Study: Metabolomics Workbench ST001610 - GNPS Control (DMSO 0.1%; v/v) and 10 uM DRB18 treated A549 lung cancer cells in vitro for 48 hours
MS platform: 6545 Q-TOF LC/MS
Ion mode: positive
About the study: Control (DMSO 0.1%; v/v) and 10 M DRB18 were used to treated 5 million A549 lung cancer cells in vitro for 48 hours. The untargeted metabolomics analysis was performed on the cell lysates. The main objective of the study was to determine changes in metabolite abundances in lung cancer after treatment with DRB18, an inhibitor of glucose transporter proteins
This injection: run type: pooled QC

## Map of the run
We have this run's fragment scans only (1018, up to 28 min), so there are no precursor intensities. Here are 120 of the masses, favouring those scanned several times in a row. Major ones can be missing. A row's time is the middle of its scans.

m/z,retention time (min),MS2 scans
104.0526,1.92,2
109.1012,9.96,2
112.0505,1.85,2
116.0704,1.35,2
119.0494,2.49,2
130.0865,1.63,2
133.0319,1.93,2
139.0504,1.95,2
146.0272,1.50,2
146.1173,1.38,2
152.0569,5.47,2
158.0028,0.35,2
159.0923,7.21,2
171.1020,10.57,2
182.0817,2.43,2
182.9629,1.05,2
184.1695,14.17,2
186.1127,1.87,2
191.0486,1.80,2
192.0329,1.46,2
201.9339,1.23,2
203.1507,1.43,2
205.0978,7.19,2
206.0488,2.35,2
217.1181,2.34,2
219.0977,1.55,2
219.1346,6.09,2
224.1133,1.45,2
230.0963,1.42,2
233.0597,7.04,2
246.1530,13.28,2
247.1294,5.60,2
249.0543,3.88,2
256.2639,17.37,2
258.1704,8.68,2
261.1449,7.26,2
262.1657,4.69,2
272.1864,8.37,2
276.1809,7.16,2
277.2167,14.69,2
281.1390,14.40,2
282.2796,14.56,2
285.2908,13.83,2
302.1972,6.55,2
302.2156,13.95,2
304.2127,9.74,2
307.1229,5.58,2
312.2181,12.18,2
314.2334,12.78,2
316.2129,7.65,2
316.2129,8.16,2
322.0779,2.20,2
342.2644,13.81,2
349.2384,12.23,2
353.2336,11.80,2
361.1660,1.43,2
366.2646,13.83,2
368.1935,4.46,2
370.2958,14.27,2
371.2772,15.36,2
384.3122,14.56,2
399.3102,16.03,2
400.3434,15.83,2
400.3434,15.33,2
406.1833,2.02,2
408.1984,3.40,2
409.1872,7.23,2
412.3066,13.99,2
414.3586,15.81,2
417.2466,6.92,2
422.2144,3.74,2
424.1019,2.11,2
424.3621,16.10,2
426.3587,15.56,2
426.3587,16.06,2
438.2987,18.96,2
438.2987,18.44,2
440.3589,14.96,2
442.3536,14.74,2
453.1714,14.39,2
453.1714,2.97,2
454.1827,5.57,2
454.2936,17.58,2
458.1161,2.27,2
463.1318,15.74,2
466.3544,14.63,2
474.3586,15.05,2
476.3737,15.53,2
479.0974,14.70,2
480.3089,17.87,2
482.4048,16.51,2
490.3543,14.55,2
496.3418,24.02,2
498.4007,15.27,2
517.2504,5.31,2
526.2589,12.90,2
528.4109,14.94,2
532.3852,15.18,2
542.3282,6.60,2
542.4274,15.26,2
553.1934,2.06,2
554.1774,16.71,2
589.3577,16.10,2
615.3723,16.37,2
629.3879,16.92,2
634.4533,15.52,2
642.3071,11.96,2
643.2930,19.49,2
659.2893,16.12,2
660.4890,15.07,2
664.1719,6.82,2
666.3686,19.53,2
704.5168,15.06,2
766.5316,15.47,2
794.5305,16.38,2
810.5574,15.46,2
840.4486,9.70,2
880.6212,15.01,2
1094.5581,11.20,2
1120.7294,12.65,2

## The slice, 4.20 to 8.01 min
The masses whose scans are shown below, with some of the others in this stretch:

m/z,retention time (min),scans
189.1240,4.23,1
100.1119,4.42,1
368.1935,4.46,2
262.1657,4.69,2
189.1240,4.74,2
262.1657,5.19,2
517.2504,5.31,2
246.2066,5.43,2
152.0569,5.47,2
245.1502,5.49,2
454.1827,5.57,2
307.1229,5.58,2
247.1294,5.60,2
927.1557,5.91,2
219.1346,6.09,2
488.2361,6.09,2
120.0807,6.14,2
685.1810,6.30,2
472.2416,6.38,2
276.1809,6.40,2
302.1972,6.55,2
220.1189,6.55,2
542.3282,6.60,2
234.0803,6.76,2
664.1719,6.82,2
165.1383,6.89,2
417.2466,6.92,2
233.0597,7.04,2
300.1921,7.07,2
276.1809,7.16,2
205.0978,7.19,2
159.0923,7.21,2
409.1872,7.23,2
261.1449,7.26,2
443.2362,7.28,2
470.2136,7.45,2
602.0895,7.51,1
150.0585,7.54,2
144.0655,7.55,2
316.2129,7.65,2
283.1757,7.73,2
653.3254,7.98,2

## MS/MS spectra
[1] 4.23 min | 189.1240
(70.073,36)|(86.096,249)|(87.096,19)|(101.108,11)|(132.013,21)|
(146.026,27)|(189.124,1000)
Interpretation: C8H17N2O3+; most likely C8H16N2O3 as [M+H]+. No structure assigned. Likely class: Carboxylic acids and derivatives.
Assigned peaks: 189.124 precursor; 101.108 C5H13N2+ (C3H4O3 lost); 86.096 C5H12N+
Chance of each structure for C8H16N2O3 [M+H]+: Gly-Leu, CC(C)CC(NC(=O)CN)C(=O)O (29%); other (71%)

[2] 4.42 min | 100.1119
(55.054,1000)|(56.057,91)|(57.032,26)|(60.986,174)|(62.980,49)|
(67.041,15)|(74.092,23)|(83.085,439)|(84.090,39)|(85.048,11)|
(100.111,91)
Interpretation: Composition C6H14N+; not identified further.
Assigned peaks: 100.111 precursor; 83.085 C6H11+ (NH3 lost); 55.054 C4H7+ (C2H7N lost)

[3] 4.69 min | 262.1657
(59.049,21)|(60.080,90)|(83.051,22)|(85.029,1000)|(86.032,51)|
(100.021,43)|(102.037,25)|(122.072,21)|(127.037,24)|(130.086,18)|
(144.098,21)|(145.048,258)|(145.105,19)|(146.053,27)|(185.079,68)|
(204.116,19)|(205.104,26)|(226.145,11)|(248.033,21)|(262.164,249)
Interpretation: CAR 5:0;O, C12H23NO5, [M+H]+; acylcarnitine by its class-specific fragments.
Assigned peaks: 262.164 precursor; 85.029 C4H5O2+; 60.080 C3H10N+

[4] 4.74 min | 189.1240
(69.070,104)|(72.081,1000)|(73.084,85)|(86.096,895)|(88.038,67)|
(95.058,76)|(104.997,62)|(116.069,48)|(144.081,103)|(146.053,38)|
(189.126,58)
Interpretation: C8H17N2O3+; most likely C8H16N2O3 as [M+H]+. No structure assigned. Likely class: Carboxylic acids and derivatives.
Assigned peaks: 88.038 C3H6NO2+; 86.096 C5H12N+; 72.081 C4H10N+; 69.070 C5H9+

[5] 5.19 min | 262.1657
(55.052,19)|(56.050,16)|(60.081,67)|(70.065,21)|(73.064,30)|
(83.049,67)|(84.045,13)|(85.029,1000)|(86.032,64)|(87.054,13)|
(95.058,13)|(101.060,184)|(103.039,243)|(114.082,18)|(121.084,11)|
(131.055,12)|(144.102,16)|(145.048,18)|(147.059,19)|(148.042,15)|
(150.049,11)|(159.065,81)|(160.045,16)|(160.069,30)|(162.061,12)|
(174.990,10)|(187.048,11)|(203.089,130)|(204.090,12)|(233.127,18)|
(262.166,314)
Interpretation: [M+H]+ of CAR 5:0;O, C12H23NO5 (rule-based lipid annotation).
Assigned peaks: 262.166 precursor; 159.065 C7H11O4+; 103.039 C4H7O3+; 101.060 C5H9O2+; 85.029 C4H5O2+; 83.049 C5H7O+; 60.081 C3H10N+

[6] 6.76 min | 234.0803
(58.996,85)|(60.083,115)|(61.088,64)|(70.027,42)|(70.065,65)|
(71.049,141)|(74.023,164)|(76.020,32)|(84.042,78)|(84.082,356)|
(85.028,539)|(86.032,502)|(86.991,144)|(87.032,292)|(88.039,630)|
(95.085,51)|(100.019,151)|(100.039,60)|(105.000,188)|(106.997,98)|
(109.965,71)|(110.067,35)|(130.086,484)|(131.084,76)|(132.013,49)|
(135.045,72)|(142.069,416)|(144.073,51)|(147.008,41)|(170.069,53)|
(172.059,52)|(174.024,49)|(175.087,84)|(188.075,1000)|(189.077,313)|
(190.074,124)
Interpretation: Ion formula probably C9H16NO4S+. The call may need more than this one scan.
Assigned peaks: 142.069 C7H12NS+ (C2H4O4 lost); 130.086 C6H12NO2+; 105.000 C3H5O2S+; 100.039 C4H6NO2+; 95.085 C7H11+; 88.039 C3H6NO2+; 85.028 C4H5O2+; 74.023 C2H4NO2+; 71.049 C4H7O+; 70.065 C4H8N+
Chance of each structure for C9H15NO4S [M+H]+: CC(C)CC1(C(=O)O)NC(C(=O)O)CS1 (in silico) (13%); other (87%)

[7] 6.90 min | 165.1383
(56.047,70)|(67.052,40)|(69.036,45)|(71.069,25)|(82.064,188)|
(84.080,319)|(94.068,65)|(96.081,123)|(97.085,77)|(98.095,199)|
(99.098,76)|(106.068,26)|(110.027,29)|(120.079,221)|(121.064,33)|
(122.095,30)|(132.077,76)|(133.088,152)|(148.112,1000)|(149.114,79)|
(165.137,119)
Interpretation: Mass differences fit NH3 to 148.112, C2H7N to 120.079. Ranked ion formulas (unconfirmed): C10H17N2+ 0.83. The first would be C10H16N2 as [M+H]+. Under C10H17N2+: fragment formulas: 148.112 C10H14N+, 96.081 C6H10N+, 84.080 C5H10N+, 82.064 C5H8N+.

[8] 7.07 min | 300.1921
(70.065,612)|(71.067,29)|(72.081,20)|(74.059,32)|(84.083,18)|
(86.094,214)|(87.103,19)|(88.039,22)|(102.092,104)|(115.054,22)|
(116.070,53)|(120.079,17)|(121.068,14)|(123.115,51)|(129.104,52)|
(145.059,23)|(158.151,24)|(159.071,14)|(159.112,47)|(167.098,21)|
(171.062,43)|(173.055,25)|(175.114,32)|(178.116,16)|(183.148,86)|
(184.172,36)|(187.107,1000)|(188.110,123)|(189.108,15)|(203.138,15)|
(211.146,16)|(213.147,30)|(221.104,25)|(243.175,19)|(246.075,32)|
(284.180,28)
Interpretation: Low-mass fragments fit 116.070 C5H10NO2+, 70.065 C4H8N+. Ranked ion formulas (unconfirmed): C14H26N3O4+ 0.11.

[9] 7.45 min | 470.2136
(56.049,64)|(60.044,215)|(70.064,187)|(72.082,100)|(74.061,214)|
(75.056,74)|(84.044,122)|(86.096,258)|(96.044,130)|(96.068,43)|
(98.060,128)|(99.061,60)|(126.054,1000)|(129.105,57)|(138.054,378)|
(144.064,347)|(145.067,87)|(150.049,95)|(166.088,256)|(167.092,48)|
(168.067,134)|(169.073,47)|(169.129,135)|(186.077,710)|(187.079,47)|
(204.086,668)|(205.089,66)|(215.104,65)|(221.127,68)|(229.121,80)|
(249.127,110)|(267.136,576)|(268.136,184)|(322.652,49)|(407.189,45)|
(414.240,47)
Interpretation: C21H32N3O9+; most likely C21H31N3O9 as [M+H]+. No structure assigned. Likely class: Carboxylic acids and derivatives.
Assigned peaks: 249.127 C18H17O+; 221.127 C12H17N2O2+; 215.104 C9H15N2O4+; 204.086 C8H14NO5+; 186.077 C8H12NO4+; 144.064 C6H10NO3+; 138.054 C7H8NO2+; 98.060 C5H8NO+; 96.044 C5H6NO+; 86.096 C5H12N+; 84.044 C4H6NO+; 75.056 C2H7N2O+; 74.061 C3H8NO+; 70.064 C4H8N+; 60.044 C2H6NO+; 56.049 C3H6N+
Chance of each structure for C21H31N3O9 [M+H]+: CC(=O)NC1C(OC(C)C(N)C(=O)NC(Cc2ccccc2)C(=O)O)OC(CO)C(O)C1O (in silico) (22%); other (78%)

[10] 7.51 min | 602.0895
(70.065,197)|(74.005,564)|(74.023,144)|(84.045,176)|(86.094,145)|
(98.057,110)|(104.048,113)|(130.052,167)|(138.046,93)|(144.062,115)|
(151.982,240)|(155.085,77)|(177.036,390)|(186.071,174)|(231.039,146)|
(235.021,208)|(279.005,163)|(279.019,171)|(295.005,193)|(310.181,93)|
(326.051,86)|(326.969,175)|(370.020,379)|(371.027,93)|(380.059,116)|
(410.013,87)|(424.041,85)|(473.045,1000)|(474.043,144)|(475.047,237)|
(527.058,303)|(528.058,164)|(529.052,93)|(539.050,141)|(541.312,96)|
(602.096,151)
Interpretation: Mass differences fit C5H7NO3 to 473.045. Low-mass fragments fit 155.085 C12H11+, 84.045 C4H6NO+, 74.023 C2H4NO2+, 70.065 C4H8N+.

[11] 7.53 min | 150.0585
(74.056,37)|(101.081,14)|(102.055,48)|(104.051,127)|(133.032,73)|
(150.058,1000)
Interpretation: Composition C5H12NO2S+; not identified further.

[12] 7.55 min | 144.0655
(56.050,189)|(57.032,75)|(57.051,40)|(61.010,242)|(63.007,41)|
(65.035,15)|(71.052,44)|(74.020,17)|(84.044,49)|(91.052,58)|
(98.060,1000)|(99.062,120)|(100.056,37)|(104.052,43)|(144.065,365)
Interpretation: C6H10NO3+; most likely C6H9NO3 as [M+H]+. No structure assigned. Likely class: Carboxylic acids and derivatives.
Assigned peaks: 144.065 precursor; 98.060 C5H8NO+ (CH2O2 lost); 84.044 C4H6NO+ (C2H4O2 lost); 63.007 CH3O3+ (C5H7N lost); 56.050 C3H6N+ (C3H4O3 lost)
Chance of each structure for C6H9NO3 [M+H]+: CC1=NC(C(=O)O)CCO1 (in silico) (16%); O=C1CCCC(C(=O)O)N1 (8%); 5-methoxy-3,4-dihydro-2H-pyrrole-2-carboxylic acid, COC1=NC(C(=O)O)CC1 (5%); other (71%)

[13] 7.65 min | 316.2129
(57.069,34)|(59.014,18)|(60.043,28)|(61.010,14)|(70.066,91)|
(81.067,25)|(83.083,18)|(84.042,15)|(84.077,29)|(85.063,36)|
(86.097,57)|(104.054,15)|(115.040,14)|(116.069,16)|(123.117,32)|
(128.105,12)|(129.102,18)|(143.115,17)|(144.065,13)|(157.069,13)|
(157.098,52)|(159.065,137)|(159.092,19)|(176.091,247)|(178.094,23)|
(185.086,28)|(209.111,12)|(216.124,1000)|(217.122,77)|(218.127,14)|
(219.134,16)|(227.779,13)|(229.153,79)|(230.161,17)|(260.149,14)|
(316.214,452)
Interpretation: Tentatively COC(=O)CCC(=O)OCCN1C(C)(C)CC(O)CC1(C)C (C16H29NO5, [M+H]+).
Assigned peaks: 316.214 precursor; 217.122 C14H17O2+; 216.124 C10H18NO4+; 176.091 C7H14NO4+; 159.065 C7H11O4+; 86.097 C5H12N+; 70.066 C4H8N+
Chance of each structure for C16H29NO5 [M+H]+: COC(=O)CCC(=O)OCCN1C(C)(C)CC(O)CC1(C)C (62%); C=C(CC(=O)OC)OOCCN1C(C)(C)CC(O)CC1(C)C (6%); COC(=O)CCC(=O)OCCN1C(C)(C)CCC(O)C1(C)C (3%); other (29%)

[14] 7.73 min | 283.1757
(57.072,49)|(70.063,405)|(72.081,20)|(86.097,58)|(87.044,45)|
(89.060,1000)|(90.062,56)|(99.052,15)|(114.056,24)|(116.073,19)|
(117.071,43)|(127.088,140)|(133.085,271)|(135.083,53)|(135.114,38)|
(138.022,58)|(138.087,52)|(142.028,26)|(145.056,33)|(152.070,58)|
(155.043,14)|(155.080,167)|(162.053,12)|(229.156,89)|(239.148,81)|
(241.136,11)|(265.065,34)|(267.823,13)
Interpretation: Low-mass fragments fit 89.060 C4H9O2+, 86.097 C5H12N+.

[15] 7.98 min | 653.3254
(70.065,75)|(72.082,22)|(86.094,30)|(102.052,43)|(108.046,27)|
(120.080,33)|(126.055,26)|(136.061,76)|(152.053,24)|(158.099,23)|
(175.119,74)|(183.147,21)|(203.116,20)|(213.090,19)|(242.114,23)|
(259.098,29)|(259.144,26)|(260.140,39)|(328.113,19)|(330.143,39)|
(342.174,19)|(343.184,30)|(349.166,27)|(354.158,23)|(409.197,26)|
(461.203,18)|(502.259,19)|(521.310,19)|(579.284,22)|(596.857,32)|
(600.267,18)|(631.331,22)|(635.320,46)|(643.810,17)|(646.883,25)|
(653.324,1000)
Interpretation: Low-mass fragments fit 126.055 C6H8NO2+, 70.065 C4H8N+.

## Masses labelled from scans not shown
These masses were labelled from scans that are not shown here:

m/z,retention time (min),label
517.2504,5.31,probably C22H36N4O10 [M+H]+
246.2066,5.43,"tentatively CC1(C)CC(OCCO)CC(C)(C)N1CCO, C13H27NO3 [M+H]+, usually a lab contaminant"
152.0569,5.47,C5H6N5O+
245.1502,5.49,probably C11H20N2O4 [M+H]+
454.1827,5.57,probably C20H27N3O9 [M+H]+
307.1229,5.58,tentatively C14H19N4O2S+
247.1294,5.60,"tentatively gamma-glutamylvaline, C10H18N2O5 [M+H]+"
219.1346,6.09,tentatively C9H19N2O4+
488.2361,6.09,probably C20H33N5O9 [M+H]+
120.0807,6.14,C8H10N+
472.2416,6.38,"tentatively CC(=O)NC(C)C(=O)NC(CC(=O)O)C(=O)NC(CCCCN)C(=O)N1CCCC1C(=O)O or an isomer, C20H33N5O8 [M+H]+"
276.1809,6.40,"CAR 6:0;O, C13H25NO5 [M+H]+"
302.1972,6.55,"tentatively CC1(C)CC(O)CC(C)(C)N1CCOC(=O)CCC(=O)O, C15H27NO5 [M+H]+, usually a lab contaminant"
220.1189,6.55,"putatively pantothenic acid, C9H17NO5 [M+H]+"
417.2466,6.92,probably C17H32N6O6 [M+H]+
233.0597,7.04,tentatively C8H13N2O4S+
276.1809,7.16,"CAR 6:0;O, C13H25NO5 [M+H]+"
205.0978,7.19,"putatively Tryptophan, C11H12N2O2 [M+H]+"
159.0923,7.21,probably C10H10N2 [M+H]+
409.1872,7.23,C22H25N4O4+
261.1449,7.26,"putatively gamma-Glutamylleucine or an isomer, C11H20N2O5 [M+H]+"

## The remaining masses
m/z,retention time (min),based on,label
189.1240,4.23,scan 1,probably C8H16N2O3 [M+H]+
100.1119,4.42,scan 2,C6H14N+
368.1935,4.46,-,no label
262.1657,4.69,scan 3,"CAR 5:0;O, C12H23NO5 [M+H]+"
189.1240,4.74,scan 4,probably C8H16N2O3 [M+H]+
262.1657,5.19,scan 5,"CAR 5:0;O, C12H23NO5 [M+H]+"
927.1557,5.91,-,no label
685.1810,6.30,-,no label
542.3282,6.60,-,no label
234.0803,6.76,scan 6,tentatively C9H16NO4S+
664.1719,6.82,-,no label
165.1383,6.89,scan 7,no label
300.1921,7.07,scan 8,no label
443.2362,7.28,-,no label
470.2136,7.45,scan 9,probably C21H31N3O9 [M+H]+
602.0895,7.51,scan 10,no label
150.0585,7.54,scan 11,probably C5H12NO2S+
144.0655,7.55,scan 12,probably C6H9NO3 [M+H]+
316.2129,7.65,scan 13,"tentatively COC(=O)CCC(=O)OCCN1C(C)(C)CC(O)CC1(C)C, C16H29NO5 [M+H]+, usually a lab contaminant"
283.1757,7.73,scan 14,no label
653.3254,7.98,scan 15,no label